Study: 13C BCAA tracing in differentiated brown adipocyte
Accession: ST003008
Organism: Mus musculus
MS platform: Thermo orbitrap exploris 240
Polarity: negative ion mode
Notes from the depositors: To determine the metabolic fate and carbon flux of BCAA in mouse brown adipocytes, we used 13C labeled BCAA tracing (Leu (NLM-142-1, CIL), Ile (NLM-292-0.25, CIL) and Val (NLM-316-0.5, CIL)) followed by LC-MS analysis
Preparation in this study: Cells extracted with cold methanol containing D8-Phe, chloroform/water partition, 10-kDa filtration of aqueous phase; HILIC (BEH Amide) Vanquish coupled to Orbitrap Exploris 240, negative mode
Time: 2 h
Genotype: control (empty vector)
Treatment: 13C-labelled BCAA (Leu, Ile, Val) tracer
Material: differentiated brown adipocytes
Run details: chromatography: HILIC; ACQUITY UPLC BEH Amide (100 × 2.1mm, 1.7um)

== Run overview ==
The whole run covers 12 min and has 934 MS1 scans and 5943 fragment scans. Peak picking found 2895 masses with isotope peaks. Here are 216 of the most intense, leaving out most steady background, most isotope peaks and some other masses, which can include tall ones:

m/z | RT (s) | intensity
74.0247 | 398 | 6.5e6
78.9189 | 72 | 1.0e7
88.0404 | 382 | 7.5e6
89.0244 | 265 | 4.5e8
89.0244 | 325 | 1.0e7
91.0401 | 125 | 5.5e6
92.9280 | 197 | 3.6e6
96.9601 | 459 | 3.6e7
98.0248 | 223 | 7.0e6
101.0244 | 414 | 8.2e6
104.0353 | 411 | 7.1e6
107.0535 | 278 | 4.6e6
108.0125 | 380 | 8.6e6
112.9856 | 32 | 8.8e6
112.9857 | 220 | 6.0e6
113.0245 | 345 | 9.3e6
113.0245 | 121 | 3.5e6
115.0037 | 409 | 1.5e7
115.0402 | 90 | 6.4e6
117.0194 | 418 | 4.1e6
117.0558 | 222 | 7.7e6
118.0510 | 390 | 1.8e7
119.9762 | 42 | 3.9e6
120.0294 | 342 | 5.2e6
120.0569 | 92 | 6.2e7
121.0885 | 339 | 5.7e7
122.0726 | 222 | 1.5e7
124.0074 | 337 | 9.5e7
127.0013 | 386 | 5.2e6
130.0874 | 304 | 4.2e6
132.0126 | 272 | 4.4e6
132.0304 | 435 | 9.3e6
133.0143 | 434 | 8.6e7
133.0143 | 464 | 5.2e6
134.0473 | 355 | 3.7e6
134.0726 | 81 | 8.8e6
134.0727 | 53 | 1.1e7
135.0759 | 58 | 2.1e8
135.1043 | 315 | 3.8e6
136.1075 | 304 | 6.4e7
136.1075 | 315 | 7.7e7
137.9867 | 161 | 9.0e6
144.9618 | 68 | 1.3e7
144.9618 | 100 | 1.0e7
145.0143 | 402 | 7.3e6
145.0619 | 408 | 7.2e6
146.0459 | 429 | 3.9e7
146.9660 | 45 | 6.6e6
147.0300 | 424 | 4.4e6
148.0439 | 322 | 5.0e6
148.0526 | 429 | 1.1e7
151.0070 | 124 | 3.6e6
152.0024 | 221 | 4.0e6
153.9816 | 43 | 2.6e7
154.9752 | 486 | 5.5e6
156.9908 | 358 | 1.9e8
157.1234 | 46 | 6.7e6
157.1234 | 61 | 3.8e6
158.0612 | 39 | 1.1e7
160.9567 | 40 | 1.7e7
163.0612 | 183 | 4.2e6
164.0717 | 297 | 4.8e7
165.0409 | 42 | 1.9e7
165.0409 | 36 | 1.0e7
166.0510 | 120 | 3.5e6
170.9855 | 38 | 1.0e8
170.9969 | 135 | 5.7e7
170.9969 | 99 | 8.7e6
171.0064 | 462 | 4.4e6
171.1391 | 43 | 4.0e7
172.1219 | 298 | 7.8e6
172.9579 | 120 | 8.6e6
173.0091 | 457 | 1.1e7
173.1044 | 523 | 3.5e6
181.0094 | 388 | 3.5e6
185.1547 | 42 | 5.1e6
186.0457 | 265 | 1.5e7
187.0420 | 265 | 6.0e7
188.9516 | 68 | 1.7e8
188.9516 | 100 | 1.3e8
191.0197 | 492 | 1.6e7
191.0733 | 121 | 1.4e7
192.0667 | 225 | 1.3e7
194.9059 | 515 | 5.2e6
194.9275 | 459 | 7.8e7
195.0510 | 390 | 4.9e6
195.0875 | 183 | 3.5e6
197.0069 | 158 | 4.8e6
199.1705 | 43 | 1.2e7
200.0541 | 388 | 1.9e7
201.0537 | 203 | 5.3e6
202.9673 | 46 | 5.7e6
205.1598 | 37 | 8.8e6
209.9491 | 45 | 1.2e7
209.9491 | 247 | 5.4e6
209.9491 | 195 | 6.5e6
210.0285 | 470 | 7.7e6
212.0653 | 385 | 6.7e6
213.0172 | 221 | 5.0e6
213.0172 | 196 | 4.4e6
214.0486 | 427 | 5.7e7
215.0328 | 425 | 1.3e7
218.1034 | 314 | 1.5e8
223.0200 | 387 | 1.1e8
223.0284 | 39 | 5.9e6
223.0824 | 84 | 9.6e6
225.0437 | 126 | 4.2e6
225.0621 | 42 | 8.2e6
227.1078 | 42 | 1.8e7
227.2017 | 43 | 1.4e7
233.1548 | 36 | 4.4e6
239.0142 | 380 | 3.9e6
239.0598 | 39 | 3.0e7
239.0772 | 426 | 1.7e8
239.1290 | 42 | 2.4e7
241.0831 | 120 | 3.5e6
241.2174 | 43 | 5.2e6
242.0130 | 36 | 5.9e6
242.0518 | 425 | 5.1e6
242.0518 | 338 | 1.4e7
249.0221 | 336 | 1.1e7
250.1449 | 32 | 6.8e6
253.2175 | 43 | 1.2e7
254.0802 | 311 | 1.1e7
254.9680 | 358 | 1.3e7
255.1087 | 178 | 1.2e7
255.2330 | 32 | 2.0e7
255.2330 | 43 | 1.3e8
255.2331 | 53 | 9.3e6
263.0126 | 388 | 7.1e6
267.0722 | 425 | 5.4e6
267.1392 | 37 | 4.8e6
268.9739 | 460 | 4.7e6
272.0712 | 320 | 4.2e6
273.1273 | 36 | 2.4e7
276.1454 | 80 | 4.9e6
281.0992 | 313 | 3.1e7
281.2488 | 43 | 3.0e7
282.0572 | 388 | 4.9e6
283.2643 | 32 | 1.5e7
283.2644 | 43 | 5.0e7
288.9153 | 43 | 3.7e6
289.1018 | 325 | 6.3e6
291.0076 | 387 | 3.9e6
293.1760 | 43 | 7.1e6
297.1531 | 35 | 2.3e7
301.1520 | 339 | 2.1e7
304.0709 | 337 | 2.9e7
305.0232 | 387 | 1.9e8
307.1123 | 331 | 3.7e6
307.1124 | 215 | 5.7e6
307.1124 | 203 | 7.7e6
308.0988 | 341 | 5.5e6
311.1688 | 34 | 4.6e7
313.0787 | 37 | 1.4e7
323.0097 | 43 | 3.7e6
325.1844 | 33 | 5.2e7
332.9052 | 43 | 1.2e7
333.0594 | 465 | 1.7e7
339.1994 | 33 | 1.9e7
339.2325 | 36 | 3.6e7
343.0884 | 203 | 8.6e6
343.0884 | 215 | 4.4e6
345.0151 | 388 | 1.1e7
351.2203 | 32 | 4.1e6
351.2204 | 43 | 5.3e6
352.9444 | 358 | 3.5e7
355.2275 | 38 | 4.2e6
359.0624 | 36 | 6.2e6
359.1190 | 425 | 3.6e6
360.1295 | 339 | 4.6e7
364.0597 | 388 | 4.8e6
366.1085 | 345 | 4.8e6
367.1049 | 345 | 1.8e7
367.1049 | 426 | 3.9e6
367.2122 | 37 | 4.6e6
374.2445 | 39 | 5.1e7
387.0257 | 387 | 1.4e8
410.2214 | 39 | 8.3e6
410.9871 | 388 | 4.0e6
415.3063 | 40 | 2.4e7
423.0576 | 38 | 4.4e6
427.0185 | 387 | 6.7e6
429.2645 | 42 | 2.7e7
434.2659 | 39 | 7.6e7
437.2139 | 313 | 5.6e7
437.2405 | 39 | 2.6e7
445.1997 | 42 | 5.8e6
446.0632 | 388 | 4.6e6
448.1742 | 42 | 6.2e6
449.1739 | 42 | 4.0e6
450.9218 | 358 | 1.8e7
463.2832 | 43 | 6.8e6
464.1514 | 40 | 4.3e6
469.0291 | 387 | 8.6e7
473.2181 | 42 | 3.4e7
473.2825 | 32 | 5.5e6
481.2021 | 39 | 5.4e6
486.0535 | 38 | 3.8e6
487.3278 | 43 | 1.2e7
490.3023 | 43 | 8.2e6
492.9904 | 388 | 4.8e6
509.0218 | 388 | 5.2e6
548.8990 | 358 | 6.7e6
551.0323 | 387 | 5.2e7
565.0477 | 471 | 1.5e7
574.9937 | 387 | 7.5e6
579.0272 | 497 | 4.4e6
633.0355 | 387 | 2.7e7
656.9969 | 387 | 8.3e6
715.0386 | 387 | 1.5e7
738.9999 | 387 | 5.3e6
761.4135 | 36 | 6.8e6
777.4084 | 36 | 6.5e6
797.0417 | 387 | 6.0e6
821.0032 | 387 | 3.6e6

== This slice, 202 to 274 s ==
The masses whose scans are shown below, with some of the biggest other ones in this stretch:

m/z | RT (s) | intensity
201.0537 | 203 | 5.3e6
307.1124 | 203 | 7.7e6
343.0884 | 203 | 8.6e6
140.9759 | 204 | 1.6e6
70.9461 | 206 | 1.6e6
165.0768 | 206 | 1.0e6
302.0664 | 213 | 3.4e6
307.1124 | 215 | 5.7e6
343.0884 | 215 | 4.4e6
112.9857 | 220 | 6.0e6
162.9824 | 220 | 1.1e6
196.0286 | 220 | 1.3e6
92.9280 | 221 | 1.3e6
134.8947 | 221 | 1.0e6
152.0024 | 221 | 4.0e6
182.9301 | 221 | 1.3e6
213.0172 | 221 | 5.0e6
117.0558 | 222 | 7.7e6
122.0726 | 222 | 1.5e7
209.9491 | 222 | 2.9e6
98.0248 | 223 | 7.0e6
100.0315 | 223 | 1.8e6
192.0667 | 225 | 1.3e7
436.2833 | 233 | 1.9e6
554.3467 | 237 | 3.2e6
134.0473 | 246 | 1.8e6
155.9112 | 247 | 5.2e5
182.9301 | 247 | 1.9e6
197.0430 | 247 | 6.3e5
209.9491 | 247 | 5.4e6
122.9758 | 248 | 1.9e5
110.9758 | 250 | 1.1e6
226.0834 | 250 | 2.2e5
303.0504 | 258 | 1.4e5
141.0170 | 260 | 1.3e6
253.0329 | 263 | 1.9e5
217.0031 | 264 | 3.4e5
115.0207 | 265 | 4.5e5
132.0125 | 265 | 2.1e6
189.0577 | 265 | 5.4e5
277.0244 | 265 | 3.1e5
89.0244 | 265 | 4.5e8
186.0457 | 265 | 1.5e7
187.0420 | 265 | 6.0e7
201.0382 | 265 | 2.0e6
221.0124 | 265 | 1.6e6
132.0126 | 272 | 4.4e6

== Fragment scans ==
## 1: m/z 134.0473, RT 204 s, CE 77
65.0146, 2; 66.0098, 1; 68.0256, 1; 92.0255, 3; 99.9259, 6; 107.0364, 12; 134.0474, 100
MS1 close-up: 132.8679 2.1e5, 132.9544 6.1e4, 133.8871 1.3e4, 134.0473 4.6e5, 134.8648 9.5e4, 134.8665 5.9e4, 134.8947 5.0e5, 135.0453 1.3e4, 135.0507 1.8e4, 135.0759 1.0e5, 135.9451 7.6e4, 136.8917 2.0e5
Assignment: Level 2: Adenine | C5H5N5 | [M-H]- | Nc1ncnc2nc[nH]c12. Compound class: Organoheterocyclic compounds / Imidazopyrimidines.
Peaks: 65.0146 = C3HN2- loss of C2H3N3 | 92.0255 = C4H2N3- loss of CH2N2 | 107.0364 = C4H3N4- loss of HCN | 134.0474 = C5H4N5- precursor

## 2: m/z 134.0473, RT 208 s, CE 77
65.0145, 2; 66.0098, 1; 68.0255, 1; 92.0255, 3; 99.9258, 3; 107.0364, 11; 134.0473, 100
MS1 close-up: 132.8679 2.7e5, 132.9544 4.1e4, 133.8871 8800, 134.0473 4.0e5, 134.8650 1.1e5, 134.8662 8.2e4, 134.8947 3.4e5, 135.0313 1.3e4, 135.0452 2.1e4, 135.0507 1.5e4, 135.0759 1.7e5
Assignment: Neutral formula C5H5N5 ([M-H]-); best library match Adenine, SMILES Nc1ncnc2nc[nH]c12. Regioisomers cannot be ruled out by MS2. (Organoheterocyclic compounds > Imidazopyrimidines).
Peaks: 65.0145 = C3HN2- loss of C2H3N3 | 92.0255 = C4H2N3- loss of CH2N2 | 107.0364 = C4H3N4- loss of HCN | 134.0473 = C5H4N5- precursor

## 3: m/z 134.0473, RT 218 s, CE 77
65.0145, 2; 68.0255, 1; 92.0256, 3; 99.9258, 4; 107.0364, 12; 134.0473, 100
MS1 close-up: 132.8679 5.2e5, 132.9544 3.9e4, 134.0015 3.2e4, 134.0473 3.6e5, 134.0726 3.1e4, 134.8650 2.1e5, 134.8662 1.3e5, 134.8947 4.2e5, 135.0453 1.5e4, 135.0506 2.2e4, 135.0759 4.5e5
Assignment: Ion formula C5H4N5-; adduct and structure open.
Peaks: 65.0145 = C3HN2- loss of C2H3N3 | 92.0256 = C4H2N3- loss of CH2N2 | 107.0364 = C4H3N4- loss of HCN | 134.0473 = C5H4N5- precursor

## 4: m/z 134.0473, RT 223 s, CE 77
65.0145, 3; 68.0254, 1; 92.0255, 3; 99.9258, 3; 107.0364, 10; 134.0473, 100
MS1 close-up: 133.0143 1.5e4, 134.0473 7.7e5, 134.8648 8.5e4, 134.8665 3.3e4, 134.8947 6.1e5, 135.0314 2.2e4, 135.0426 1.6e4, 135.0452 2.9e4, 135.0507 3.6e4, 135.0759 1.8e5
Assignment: Likely Adenine, Nc1nc[nH]c2ncnc1-2 (C5H5N5, [M-H]-).
Peaks: 65.0145 = C3HN2- loss of C2H3N3 | 92.0255 = C4H2N3- loss of CH2N2 | 107.0364 = C4H3N4- loss of HCN | 134.0473 = C5H4N5- precursor
Candidates for C5H5N5 [M-H]-, with the chance of each: Adenine, Nc1nc[nH]c2ncnc1-2 75% | other 25%

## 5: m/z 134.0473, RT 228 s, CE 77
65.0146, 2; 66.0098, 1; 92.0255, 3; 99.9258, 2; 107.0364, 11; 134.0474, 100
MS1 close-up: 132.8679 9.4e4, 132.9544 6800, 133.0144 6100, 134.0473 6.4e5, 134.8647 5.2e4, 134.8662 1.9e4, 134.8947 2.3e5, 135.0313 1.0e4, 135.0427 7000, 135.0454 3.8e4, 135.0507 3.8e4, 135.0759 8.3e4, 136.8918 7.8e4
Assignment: Likely Adenine, Nc1nc[nH]c2ncnc1-2 (C5H5N5, [M-H]-).
Peaks: 65.0146 = C3HN2- loss of C2H3N3 | 92.0255 = C4H2N3- loss of CH2N2 | 107.0364 = C4H3N4- loss of HCN | 134.0474 = C5H4N5- precursor
Candidates for C5H5N5 [M-H]-, with the chance of each: Adenine, Nc1nc[nH]c2ncnc1-2 75% | other 25%

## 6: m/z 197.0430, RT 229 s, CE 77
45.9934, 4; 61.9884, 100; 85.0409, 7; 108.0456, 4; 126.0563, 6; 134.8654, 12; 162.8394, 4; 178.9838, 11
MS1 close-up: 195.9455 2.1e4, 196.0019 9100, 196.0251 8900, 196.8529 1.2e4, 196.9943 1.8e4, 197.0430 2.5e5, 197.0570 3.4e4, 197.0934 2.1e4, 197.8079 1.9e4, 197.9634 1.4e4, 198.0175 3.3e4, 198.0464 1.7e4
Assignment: This mass peaks at the same time as that of scan 1, and the two masses fit one molecule, C5H5N5, as [M-H]- there and [M+NO3]- here. Without that clue: Tentative composition C7H10NaO5-. Another ion of the same compound would help confirm this. Some main peaks are unassigned, so the spectrum may be mixed.

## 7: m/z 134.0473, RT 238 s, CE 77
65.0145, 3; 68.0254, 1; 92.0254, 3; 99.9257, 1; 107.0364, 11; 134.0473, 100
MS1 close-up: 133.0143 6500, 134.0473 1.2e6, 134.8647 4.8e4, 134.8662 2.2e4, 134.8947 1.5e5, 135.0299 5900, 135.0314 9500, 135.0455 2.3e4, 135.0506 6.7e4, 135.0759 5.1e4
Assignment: Adenine, Nc1nc[nH]c2ncnc1-2; C5H5N5, [M-H]-. No standard was run.
Peaks: 65.0145 = C3HN2- loss of C2H3N3 | 92.0254 = C4H2N3- loss of CH2N2 | 107.0364 = C4H3N4- loss of HCN | 134.0473 = C5H4N5- precursor
Candidates for C5H5N5 [M-H]-, with the chance of each: Adenine, Nc1nc[nH]c2ncnc1-2 95% | other 5%

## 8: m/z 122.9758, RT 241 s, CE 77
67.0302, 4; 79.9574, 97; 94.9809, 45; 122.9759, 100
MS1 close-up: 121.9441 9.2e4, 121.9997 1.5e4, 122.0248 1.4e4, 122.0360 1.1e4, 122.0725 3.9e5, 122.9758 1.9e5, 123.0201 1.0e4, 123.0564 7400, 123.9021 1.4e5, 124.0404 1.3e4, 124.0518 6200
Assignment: C2H3O4S-; most likely C2H4O4S as [M-H]-. No structure assigned. Likely class: Organic sulfonic acids and derivatives.
Peaks: 94.9809 = CH3O3S- loss of CO | 122.9759 = C2H3O4S- precursor
Candidates for C2H4O4S [M-H]-, with the chance of each: Sulfoacetaldehyde, O=CCS(=O)(=O)O 48% | oxirane-2-sulfonic acid, O=S(=O)(O)C1CO1 4% | other 48%

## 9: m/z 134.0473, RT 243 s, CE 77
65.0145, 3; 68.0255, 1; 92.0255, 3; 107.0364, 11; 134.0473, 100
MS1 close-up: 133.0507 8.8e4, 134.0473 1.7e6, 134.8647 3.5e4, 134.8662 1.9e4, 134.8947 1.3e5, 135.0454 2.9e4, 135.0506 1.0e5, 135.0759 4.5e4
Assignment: Adenine, Nc1nc[nH]c2ncnc1-2; C5H5N5, [M-H]-. No standard was run.
Peaks: 65.0145 = C3HN2- loss of C2H3N3 | 92.0255 = C4H2N3- loss of CH2N2 | 107.0364 = C4H3N4- loss of HCN | 134.0473 = C5H4N5- precursor
Candidates for C5H5N5 [M-H]-, with the chance of each: Adenine, Nc1nc[nH]c2ncnc1-2 95% | other 5%

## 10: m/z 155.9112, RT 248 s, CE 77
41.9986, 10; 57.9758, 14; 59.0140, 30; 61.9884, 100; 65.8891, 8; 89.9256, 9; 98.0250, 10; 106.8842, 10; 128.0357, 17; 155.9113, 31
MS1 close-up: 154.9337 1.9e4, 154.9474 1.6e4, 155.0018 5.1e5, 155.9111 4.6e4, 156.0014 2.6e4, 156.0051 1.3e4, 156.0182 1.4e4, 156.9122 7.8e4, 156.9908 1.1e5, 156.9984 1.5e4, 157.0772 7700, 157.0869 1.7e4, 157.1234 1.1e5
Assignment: Likely inorganic or metal-containing ion. The spectrum may be mixed.

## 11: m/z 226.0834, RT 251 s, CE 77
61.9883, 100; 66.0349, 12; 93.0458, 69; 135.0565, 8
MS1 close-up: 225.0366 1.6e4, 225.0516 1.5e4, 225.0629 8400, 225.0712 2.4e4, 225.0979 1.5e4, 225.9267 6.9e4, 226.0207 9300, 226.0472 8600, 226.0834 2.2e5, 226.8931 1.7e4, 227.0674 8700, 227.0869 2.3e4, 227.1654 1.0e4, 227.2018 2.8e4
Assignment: Ion formula C9H12N3O4-; adduct and structure open.
Peaks: 66.0349 = C4H4N- | 93.0458 = C5H5N2- | 135.0565 = C7H7N2O- loss of C2H5NO3

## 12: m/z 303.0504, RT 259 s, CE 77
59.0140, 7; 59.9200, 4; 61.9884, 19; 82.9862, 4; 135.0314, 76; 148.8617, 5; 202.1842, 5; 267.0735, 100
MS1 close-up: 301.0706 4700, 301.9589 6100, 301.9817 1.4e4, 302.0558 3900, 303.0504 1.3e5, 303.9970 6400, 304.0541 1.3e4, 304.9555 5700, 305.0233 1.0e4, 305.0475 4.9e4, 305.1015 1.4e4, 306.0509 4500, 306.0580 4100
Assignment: Ion formula C10H12ClN4O5-; adduct and structure open.
Peaks: 59.0140 = C2H3O2- | 135.0314 = C5H3N4O- | 267.0735 = C10H11N4O5- loss of HCl

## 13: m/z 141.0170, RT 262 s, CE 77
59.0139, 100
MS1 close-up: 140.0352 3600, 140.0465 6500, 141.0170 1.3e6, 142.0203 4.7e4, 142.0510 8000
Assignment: C4H6NaO4-; most likely C4H8O4 as [M+Na-2H]-. No structure assigned. Another ion of the same compound would help confirm this.
Peaks: 59.0139 = C2H3O2- loss of C2H3NaO2

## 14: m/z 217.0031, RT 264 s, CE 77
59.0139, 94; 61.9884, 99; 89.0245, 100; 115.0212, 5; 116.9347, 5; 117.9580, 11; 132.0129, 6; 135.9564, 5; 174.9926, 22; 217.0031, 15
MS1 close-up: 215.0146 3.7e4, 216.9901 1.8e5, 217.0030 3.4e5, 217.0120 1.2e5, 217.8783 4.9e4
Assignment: Neutral losses: C2H2O to 174.9926. Low-mass fragments fit 89.0245 C3H5O3-, 59.0139 C2H3O2-. Possible markers: 89.0245 (lactate). No confident formula. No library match.

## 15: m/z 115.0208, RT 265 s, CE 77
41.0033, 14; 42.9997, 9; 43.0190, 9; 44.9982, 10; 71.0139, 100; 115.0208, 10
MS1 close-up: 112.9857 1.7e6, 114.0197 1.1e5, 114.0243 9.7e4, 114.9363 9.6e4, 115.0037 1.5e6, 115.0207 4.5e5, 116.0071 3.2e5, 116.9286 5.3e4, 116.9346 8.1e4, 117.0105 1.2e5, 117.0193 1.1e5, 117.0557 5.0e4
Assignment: Low-mass fragments fit 43.0190 C2H3O-, 41.0033 C2HO-. No confident formula. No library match. The spectrum may be mixed.

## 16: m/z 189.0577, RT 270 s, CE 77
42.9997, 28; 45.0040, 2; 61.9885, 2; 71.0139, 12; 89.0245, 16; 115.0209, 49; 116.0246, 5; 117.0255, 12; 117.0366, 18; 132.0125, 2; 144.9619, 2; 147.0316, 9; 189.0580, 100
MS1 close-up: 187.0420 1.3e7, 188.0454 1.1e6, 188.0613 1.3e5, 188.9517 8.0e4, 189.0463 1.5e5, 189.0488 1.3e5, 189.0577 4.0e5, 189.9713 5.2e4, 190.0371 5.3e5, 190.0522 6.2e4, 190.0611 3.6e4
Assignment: Neutral losses: C6H10O4 to 42.9997. Low-mass fragments fit 89.0245 C3H5O3-, 71.0139 C3H3O2-. Possible markers: 89.0245 (lactate). No confident formula. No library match.

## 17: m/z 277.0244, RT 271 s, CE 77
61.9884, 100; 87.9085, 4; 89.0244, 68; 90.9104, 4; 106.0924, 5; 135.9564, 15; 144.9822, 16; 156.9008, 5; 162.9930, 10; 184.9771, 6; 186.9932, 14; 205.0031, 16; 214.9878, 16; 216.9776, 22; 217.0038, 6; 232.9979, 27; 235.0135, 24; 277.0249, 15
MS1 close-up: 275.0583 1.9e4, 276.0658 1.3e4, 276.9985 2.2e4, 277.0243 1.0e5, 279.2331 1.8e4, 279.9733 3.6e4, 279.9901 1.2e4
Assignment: Neutral losses: C2H2O to 235.0135, C5H8O4 to 144.9822. Low-mass fragments fit 89.0244 C3H5O3-. Possible markers: 89.0244 (lactate). No confident formula. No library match.

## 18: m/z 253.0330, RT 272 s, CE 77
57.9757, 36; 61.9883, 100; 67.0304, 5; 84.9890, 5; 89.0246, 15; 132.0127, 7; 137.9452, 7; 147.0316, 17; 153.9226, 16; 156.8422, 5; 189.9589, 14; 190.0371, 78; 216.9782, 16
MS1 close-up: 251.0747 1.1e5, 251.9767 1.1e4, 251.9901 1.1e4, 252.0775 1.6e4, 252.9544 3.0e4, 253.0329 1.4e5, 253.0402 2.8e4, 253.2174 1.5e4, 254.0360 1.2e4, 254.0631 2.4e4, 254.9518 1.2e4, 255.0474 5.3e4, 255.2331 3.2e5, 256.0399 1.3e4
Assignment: Low-mass fragments fit 89.0246 C3H5O3-, 67.0304 C3H3N2-. Ranked ion formulas (unconfirmed): C7H13N2O4S2-, score 0.12. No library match.

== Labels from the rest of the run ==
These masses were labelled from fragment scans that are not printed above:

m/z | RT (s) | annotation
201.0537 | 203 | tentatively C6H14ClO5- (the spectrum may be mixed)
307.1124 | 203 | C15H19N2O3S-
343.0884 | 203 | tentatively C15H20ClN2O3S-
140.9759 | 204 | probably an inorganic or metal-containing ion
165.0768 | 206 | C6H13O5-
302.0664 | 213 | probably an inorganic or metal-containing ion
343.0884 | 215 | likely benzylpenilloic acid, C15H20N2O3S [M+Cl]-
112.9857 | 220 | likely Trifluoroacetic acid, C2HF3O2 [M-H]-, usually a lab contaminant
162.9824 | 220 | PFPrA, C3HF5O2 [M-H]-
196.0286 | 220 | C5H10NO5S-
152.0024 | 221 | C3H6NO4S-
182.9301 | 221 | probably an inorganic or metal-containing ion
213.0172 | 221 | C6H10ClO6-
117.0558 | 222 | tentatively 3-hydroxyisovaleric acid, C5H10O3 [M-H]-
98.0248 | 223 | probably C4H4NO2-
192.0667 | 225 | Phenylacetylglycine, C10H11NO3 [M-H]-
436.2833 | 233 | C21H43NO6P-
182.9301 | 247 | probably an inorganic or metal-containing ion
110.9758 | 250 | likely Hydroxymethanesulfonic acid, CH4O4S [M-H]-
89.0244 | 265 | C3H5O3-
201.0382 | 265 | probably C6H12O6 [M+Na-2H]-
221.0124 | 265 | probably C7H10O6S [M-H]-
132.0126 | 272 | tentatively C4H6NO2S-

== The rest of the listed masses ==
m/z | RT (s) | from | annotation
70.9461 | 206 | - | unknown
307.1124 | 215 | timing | probably [M-H]- of the molecule that gives 343.0884 (likely benzylpenilloic acid)
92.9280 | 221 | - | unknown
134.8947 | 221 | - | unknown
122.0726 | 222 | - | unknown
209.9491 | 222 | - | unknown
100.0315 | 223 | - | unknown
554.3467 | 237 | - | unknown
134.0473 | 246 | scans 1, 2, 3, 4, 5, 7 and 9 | putatively Adenine, C5H5N5 [M-H]-
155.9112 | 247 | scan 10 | probably an inorganic or metal-containing ion
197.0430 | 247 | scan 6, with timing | tentatively C7H10NaO5- (the spectrum may be mixed), though it may just be [M+NO3]- of the molecule that gives 134.0473 (putatively Adenine)
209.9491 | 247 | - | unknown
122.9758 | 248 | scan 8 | probably C2H4O4S [M-H]-
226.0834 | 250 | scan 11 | C9H12N3O4-
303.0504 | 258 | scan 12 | C10H12ClN4O5-
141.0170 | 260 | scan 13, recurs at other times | probably C4H8O4 [M+Na-2H]- (perhaps background, or a peak's tail)
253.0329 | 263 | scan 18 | unknown
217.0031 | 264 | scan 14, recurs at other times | unknown (perhaps background, or a peak's tail)
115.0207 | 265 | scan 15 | unknown
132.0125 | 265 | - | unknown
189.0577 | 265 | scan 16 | unknown
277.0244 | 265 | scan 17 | unknown
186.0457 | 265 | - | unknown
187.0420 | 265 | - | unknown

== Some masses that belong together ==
- At 215 s, 2 masses probably come from one molecule, likely benzylpenilloic acid (C15H20N2O3S): 343.0884 [M+Cl]- and 307.1124 [M-H]-.